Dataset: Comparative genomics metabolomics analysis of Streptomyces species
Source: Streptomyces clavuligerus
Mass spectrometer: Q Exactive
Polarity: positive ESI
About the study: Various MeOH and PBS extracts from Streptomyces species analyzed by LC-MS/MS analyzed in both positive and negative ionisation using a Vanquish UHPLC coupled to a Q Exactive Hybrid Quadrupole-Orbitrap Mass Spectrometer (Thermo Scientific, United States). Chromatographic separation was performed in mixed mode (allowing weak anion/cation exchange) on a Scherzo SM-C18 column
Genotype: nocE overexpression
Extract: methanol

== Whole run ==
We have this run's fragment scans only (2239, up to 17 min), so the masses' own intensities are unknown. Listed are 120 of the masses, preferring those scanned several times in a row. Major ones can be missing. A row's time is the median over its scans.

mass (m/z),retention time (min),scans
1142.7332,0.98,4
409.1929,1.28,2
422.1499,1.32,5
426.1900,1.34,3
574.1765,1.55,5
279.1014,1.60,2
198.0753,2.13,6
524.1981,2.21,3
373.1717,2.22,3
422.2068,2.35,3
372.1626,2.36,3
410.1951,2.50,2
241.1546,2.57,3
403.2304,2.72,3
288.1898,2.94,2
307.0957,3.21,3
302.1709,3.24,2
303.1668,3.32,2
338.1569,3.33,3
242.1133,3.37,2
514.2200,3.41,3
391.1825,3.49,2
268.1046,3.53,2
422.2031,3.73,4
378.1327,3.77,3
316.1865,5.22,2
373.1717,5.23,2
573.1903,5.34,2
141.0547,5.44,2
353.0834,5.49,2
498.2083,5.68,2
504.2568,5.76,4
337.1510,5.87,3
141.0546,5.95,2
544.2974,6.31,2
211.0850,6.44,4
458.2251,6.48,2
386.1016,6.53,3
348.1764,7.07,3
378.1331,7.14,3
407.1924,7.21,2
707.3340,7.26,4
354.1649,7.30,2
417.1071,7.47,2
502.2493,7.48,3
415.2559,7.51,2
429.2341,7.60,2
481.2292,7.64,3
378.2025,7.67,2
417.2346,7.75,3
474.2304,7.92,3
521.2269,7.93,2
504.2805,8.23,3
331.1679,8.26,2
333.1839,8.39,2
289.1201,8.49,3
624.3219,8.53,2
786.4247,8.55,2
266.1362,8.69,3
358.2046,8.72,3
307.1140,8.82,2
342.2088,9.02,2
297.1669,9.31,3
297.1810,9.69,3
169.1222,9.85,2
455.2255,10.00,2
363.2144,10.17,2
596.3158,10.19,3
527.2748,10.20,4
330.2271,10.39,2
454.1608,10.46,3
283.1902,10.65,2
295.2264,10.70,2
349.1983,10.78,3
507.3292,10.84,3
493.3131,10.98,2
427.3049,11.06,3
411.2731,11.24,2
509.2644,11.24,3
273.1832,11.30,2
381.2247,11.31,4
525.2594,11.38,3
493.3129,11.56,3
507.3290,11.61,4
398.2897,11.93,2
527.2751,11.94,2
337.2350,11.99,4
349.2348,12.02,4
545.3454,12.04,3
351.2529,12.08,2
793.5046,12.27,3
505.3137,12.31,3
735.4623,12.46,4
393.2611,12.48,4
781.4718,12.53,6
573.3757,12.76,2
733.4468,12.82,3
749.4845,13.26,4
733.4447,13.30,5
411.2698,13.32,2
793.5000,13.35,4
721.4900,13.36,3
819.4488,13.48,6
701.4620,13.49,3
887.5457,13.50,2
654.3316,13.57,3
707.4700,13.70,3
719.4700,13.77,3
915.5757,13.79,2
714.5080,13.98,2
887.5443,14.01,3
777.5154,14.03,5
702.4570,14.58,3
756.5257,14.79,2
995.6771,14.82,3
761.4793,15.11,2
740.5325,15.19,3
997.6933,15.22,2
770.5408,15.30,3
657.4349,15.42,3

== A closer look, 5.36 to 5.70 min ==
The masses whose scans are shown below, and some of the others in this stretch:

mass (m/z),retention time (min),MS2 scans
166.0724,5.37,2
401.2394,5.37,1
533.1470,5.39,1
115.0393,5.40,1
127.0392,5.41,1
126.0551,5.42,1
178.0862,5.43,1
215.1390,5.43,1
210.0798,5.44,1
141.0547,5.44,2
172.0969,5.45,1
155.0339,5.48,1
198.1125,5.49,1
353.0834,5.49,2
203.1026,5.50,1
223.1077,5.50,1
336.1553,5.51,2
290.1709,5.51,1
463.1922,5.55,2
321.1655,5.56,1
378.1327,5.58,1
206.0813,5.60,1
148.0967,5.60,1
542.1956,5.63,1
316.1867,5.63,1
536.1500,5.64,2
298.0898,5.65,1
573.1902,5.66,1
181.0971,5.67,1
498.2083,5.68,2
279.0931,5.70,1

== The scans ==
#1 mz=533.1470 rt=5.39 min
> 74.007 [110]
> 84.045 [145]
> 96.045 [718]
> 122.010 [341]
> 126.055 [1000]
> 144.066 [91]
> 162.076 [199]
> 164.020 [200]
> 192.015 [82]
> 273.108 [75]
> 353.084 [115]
C18H33N2O12S2+; most likely C18H32N2O12S2 as [M+H]+. No structure assigned. Confidence 0.89. Likely class: Organooxygen compounds.
Peaks: 74.007 = C2H4NS+; 84.045 = C4H6NO+; 96.045 = C5H6NO+; 126.055 = C6H8NO2+; 144.066 = C6H10NO3+; 162.076 = C6H12NO4+; 273.108 = C11H17N2O6+; 353.084 = C12H21N2O6S2+
Candidates for C18H32N2O12S2 [M+H]+, with the chance of each: CSSCC(NC(C)=O)C(=O)NC1C(OC2C(O)C(O)C(O)C(O)C2O)OC(CO)C(O)C1O (in silico), p=0.19; none of these, p=0.81

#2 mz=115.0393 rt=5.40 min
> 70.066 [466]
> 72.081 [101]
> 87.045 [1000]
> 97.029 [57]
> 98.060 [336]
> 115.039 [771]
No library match. No confident formula. Neutral losses: CO to 87.045. By mass alone: 97.029 C5H5O2+, 87.045 C4H7O2+.

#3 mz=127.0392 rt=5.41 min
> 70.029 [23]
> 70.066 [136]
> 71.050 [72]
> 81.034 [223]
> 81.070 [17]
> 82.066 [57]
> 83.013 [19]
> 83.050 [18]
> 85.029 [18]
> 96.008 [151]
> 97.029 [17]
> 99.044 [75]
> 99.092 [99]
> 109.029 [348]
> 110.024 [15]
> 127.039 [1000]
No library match. No confident formula. Neutral losses: H2O to 109.029, CO to 99.044, CH2O2 to 81.034. By mass alone: 109.029 C6H5O2+, 99.044 C5H7O2+, 96.008 C4H2NO2+, 85.029 C4H5O2+, 83.050 C5H7O+, 83.013 C4H3O2+, 81.034 C5H5O+.

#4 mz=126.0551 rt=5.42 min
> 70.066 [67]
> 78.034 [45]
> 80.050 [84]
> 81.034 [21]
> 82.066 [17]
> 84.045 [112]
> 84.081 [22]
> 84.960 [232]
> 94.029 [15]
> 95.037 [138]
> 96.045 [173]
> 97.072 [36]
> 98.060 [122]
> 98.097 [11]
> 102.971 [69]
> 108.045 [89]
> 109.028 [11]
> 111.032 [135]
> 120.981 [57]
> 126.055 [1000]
The ion is C6H8NO2+. May be an in-source fragment. Confidence 0.95.
Peaks: 70.066 = C4H8N+ (C2O2 lost); 78.034 = C5H4N+ (CH4O2 lost); 80.050 = C5H6N+ (CH2O2 lost); 81.034 = C5H5O+ (CH3NO lost); 82.066 = C5H8N+ (CO2 lost); 84.045 = C4H6NO+ (C2H2O lost); 94.029 = C5H4NO+ (CH4O lost); 95.037 = C5H5NO+•; 96.045 = C5H6NO+ (CH2O lost); 98.060 = C5H8NO+ (CO lost); 108.045 = C6H6NO+ (H2O lost); 109.028 = C6H5O2+ (NH3 lost); 111.032 = C5H5NO2+•; 126.055 = precursor

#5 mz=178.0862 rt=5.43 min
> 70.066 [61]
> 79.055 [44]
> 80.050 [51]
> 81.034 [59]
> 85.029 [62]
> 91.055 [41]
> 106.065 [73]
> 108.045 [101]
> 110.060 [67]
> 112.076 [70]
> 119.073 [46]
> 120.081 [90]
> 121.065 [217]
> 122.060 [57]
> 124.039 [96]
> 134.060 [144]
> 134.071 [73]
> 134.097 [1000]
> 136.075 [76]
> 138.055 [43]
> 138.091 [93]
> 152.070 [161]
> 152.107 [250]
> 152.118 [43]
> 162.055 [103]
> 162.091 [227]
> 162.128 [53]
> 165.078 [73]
The ion is C10H12NO2+. Confidence 0.98.
Peaks: 70.066 = C4H8N+; 79.055 = C6H7+ (C4H5NO2 lost); 80.050 = C5H6N+ (C5H6O2 lost); 81.034 = C5H5O+ (C5H7NO lost); 85.029 = C4H5O2+ (C6H7N lost); 91.055 = C7H7+ (C3H5NO2 lost); 106.065 = C7H8N+ (C3H4O2 lost); 108.045 = C6H6NO+ (C4H6O lost); 110.060 = C6H8NO+ (C4H4O lost); 112.076 = C6H10NO+ (C4H2O lost); 120.081 = C8H10N+ (C2H2O2 lost); 121.065 = C8H9O+ (C2H3NO lost); 122.060 = C7H8NO+ (C3H4O lost); 124.039 = C6H6NO2+ (C4H6 lost); 134.060 = C8H8NO+ (C2H4O lost); 134.097 = C9H12N+ (CO2 lost); 136.075 = C8H10NO+ (C2H2O lost); 138.055 = C7H8NO2+ (C3H4 lost); 152.070 = C8H10NO2+ (C2H2 lost); 162.055 = C9H8NO2+ (CH4 lost)

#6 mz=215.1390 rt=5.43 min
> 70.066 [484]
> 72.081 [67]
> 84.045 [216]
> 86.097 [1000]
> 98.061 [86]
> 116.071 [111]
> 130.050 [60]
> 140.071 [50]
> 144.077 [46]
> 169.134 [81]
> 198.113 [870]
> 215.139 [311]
C10H19N2O3+; most likely C10H18N2O3 as [M+H]+. No structure assigned. Confidence 0.95.
Peaks: 70.066 = C4H8N+; 72.081 = C4H10N+; 84.045 = C4H6NO+; 86.097 = C5H12N+; 98.061 = C5H8NO+; 116.071 = C5H10NO2+ (C5H9NO lost); 130.050 = C5H8NO3+ (C5H11N lost); 140.071 = C7H10NO2+ (C3H9NO lost); 169.134 = C9H17N2O+ (CH2O2 lost); 198.113 = C10H16NO3+ (NH3 lost); 215.139 = precursor
Candidates for C10H18N2O3 [M+H]+, with the chance of each: 2-amino-5-oxo-5-piperidin-1-ylpentanoic acid, NC(CCC(=O)N1CCCCC1)C(=O)O (in silico), p=0.13; none of these, p=0.87

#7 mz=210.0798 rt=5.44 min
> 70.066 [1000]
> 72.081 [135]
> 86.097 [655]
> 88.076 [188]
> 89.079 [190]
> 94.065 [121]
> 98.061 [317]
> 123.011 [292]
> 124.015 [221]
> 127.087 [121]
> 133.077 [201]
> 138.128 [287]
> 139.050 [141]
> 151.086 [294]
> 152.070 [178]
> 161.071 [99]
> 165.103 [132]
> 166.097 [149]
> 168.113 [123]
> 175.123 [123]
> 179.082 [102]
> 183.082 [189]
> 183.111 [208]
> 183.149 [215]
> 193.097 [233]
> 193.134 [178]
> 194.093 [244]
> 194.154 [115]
Best ion formula, uncertain: C7H16NO4S+. This scan alone may not settle the call. Much of the strong signal is not assigned to this ion.

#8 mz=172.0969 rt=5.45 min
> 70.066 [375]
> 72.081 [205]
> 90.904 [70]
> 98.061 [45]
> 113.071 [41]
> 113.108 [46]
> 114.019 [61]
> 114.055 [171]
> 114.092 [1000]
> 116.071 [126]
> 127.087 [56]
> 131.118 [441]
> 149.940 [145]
C8H14NO3+; most likely C8H13NO3 as [M+H]+. No structure assigned. Confidence 0.78.
Peaks: 70.066 = C4H8N+; 72.081 = C4H10N+; 98.061 = C5H8NO+ (C3H6O2 lost); 114.019 = C4H4NO3+ (C4H10 lost); 114.055 = C5H8NO2+ (C3H6O lost); 114.092 = C6H12NO+ (C2H2O2 lost); 116.071 = C5H10NO2+ (C3H4O lost)

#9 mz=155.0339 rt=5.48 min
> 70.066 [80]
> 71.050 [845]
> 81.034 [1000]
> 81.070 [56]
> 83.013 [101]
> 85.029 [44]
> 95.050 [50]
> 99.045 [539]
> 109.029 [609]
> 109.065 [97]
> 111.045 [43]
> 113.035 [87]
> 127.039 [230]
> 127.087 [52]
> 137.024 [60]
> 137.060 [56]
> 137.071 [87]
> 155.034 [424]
Likely patulin, O=C1C=C2C(=CCOC2O)O1 or a close isomer (C7H6O4, [M+H]+). Confidence 0.75.
Peaks: 71.050 = C4H7O+ (C3O3 lost); 81.034 = C5H5O+ (C2H2O3 lost); 83.013 = C4H3O2+ (C3H4O2 lost); 85.029 = C4H5O2+ (C3H2O2 lost); 99.045 = C5H7O2+ (C2O2 lost); 109.029 = C6H5O2+ (CH2O2 lost); 111.045 = C6H7O2+ (CO2 lost); 127.039 = C6H7O3+ (CO lost); 137.024 = C7H5O3+ (H2O lost); 155.034 = precursor
Candidates for C7H6O4 [M+H]+, with the chance of each: patulin, O=C1C=C2C(=CCOC2O)O1, p=0.49; neopatulin, O=C1C=C2COC(O)C=C2O1, p=0.06; none of these, p=0.45

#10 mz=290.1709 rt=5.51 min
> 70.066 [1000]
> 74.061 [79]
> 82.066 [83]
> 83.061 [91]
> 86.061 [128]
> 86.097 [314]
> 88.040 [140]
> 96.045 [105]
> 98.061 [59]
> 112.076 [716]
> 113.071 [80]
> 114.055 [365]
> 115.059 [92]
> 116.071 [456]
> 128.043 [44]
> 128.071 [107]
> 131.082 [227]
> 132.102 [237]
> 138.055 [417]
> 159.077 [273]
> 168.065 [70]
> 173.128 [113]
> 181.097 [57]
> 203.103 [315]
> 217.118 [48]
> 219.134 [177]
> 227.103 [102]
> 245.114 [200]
Best ion formula, uncertain: C12H24N3O5+. Confidence 0.71.
Peaks: 70.066 = C4H8N+; 74.061 = C3H8NO+; 82.066 = C5H8N+; 83.061 = C4H7N2+; 86.061 = C4H8NO+; 86.097 = C5H12N+; 88.040 = C3H6NO2+; 96.045 = C5H6NO+; 98.061 = C5H8NO+; 112.076 = C6H10NO+; 113.071 = C5H9N2O+; 114.055 = C5H8NO2+; 116.071 = C5H10NO2+; 128.071 = C6H10NO2+; 131.082 = C5H11N2O2+; 132.102 = C6H14NO2+; 138.055 = C7H8NO2+; 159.077 = C6H11N2O3+; 173.128 = C8H17N2O2+; 181.097 = C9H13N2O2+; 203.103 = C8H15N2O4+ (C4H9NO lost); 217.118 = C9H17N2O4+ (C3H7NO lost); 219.134 = C9H19N2O4+ (C3H5NO lost); 227.103 = C10H15N2O4+; 245.114 = C10H17N2O5+ (C2H7N lost)

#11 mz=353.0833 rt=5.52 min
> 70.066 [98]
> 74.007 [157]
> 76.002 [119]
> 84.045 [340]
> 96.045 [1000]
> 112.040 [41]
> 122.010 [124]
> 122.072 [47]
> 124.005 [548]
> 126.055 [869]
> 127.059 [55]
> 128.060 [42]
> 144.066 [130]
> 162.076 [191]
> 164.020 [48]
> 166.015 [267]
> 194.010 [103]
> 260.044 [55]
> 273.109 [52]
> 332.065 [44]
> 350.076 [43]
Best ion formula, uncertain: C12H21N2O6S2+. This scan alone may not settle the call. Confidence 0.72.
Peaks: 70.066 = C4H8N+; 74.007 = C2H4NS+; 76.002 = CH2NO3+; 84.045 = C4H6NO+; 96.045 = C5H6NO+; 112.040 = C5H6NO2+; 122.010 = C3H8NS2+; 126.055 = C6H8NO2+; 144.066 = C6H10NO3+; 162.076 = C6H12NO4+; 194.010 = C9H8NS2+
Candidates for C12H22N2O7S2 [M+H-H2O]+, with the chance of each: CSSCC(NC(C)=O)C(=O)NC1C(O)OC(CO)C(O)C1O (in silico), p=0.12; none of these, p=0.88

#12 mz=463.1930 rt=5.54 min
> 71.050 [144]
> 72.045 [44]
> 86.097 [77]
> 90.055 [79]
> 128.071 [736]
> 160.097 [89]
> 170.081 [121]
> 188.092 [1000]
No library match. Tentative formulas, best first: C20H35N2O6S2+ 0.44; C19H31N2O11+ 0.15. By mass alone: 170.081 C8H12NO3+, 160.097 C7H14NO3+, 128.071 C6H10NO2+, 90.055 C3H8NO2+, 86.097 C5H12N+.

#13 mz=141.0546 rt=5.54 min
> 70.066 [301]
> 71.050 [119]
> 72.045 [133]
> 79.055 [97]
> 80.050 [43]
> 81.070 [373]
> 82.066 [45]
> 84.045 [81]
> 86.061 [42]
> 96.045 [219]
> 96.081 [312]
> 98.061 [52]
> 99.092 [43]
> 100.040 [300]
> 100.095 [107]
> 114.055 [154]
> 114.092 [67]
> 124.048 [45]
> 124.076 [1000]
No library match. No confident formula. By mass alone: 100.040 C4H6NO2+, 96.045 C5H6NO+, 84.045 C4H6NO+, 81.070 C6H9+, 79.055 C6H7+.

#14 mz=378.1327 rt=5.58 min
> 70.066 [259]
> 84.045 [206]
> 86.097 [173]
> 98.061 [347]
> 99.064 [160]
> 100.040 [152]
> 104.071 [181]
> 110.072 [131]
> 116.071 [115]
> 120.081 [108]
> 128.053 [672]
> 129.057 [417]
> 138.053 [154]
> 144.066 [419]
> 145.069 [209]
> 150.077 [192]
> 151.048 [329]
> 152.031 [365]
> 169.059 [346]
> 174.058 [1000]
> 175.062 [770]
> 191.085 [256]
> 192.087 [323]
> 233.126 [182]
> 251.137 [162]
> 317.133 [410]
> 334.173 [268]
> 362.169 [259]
Best ion formula, uncertain: C14H24N3O7S+. Confidence 0.51.
Peaks: 70.066 = C4H8N+; 84.045 = C4H6NO+; 86.097 = C5H12N+; 98.061 = C5H8NO+; 100.040 = C4H6NO2+; 104.071 = C4H10NO2+; 110.072 = C5H8N3+; 116.071 = C5H10NO2+; 120.081 = C8H10N+; 128.053 = C6H10NS+; 129.057 = C9H7N+•; 144.066 = C6H10NO3+; 150.077 = C5H12NO4+; 174.058 = C7H12NO2S+; 191.085 = C7H15N2O2S+; 192.087 = C7H14NO5+

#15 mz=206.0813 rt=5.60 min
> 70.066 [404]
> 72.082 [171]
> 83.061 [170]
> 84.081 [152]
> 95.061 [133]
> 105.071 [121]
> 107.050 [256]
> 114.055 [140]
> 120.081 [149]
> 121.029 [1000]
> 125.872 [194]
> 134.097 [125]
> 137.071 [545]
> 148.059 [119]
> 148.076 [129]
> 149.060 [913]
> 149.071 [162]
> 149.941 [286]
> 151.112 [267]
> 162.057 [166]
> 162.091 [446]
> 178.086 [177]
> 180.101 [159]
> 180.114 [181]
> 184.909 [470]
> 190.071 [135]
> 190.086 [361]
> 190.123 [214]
Best ion formula, uncertain: C11H12NO3+.

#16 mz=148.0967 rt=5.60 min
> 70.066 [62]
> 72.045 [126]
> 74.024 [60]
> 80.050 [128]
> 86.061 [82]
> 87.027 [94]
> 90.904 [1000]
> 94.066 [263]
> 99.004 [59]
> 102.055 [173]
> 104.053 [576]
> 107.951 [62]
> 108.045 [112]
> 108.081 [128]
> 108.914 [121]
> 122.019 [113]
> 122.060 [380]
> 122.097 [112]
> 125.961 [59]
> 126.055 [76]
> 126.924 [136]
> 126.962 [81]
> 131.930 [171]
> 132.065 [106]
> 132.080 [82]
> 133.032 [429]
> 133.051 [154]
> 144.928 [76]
The ion is C6H14NO3+. Much of the strong signal is not assigned to this ion.

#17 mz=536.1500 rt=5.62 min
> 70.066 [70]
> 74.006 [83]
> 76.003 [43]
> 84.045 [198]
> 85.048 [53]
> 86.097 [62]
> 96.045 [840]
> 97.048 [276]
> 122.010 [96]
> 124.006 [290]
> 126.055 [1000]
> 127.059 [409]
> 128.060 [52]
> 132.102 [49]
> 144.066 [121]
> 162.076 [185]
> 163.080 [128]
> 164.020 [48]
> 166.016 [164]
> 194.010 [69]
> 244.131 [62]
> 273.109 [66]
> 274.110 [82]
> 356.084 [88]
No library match. No confident formula. By mass alone: 162.076 C6H12NO4+, 144.066 C6H10NO3+, 126.055 C6H8NO2+, 96.045 C5H6NO+, 84.045 C4H6NO+. Commonly read as 84.045 (glutamate or glutamine fragment), though other structures fit.

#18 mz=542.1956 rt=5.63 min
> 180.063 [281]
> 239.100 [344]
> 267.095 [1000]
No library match. Tentative formulas, best first: C27H32N3O7S+ 0.11.

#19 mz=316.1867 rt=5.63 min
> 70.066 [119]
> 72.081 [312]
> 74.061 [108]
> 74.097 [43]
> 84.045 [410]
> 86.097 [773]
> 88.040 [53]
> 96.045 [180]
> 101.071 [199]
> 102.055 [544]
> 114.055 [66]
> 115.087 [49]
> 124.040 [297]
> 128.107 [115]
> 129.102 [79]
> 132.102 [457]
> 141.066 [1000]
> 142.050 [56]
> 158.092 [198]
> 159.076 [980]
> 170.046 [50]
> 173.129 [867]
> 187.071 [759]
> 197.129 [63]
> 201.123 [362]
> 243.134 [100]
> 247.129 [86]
Best ion formula, uncertain: C14H26N3O5+. Confidence 0.81.
Peaks: 70.066 = C4H8N+; 72.081 = C4H10N+; 74.061 = C3H8NO+; 74.097 = C4H12N+; 84.045 = C4H6NO+; 86.097 = C5H12N+; 88.040 = C3H6NO2+; 96.045 = C5H6NO+; 101.071 = C4H9N2O+; 102.055 = C4H8NO2+; 114.055 = C5H8NO2+; 115.087 = C5H11N2O+; 124.040 = C6H6NO2+; 128.107 = C7H14NO+; 129.102 = C6H13N2O+; 132.102 = C6H14NO2+; 141.066 = C6H9N2O2+; 142.050 = C6H8NO3+; 158.092 = C6H12N3O2+; 159.076 = C6H11N2O3+; 170.046 = C7H8NO4+; 173.129 = C8H17N2O2+; 187.071 = C7H11N2O4+; 197.129 = C10H17N2O2+; 201.123 = C9H17N2O3+; 243.134 = C11H19N2O4+ (C3H7NO lost); 247.129 = C10H19N2O5+ (C4H7N lost)

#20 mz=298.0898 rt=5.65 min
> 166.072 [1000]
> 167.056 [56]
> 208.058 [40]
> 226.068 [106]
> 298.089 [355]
The ion is C11H17NNaO7+. Another ion of the same compound would help confirm this.

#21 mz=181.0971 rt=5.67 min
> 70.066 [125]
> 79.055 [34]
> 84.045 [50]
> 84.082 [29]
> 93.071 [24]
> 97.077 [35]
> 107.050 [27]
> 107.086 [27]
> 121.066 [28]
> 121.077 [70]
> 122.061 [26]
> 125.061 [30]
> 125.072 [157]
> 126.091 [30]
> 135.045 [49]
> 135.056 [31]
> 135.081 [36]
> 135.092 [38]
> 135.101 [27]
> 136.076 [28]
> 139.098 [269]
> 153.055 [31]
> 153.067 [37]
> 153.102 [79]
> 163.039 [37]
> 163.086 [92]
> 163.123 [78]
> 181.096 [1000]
Best ion formula, uncertain: C9H13N2O2+. Confidence 0.72.
Peaks: 70.066 = C4H8N+; 79.055 = C6H7+; 84.045 = C4H6NO+ (C5H7NO lost); 84.082 = C5H10N+ (C4H3NO2 lost); 93.071 = C7H9+ (C2H4N2O2 lost); 97.077 = C5H9N2+ (C4H4O2 lost); 107.050 = C7H7O+ (C2H6N2O lost); 107.086 = C8H11+ (CH2N2O2 lost); 121.066 = C8H9O+ (CH4N2O lost); 121.077 = C7H9N2+ (C2H4O2 lost); 122.061 = C7H8NO+ (C2H5NO lost); 125.061 = C7H9O2+ (C2H4N2 lost); 125.072 = C6H9N2O+ (C3H4O lost); 126.091 = C7H12NO+ (C2HNO lost); 135.045 = C8H7O2+ (CH6N2 lost); 135.056 = C7H7N2O+ (C2H6O lost); 135.092 = C8H11N2+ (CH2O2 lost); 136.076 = C8H10NO+ (CH3NO lost); 153.067 = C7H9N2O2+ (C2H4 lost); 153.102 = C8H13N2O+ (CO lost); 163.086 = C9H11N2O+ (H2O lost); 181.096 = precursor

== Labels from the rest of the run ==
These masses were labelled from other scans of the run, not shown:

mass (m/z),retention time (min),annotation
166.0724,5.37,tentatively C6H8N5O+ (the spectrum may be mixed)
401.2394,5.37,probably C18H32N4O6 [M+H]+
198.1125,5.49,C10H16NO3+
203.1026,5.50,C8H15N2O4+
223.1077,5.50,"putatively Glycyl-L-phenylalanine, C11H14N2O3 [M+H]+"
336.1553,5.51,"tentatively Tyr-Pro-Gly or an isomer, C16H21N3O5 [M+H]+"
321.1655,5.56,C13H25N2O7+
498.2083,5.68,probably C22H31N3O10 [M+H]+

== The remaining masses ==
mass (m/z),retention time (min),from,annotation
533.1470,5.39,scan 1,probably C18H32N2O12S2 [M+H]+
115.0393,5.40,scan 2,unassigned
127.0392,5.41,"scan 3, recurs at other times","unassigned (perhaps background, or a peak's tail)"
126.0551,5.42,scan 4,C6H8NO2+
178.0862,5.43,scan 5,C10H12NO2+
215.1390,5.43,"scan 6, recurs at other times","probably C10H18N2O3 [M+H]+ (perhaps background, or a peak's tail)"
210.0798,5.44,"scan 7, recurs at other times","tentatively C7H16NO4S+ (the spectrum may be mixed) (perhaps background, or a peak's tail)"
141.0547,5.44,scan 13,unassigned
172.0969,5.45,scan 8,probably C8H13NO3 [M+H]+
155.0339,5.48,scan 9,"likely patulin or an isomer, C7H6O4 [M+H]+"
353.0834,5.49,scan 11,tentatively C12H21N2O6S2+
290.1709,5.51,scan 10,tentatively C12H24N3O5+
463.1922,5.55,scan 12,unassigned
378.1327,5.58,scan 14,tentatively C14H24N3O7S+
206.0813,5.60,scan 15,tentatively C11H12NO3+
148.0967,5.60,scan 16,probably C6H14NO3+ (the spectrum may be mixed)
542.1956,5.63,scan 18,unassigned
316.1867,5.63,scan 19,tentatively C14H26N3O5+
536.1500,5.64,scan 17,unassigned
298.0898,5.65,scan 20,probably C11H17NNaO7+
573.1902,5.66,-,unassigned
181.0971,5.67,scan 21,tentatively C9H13N2O2+
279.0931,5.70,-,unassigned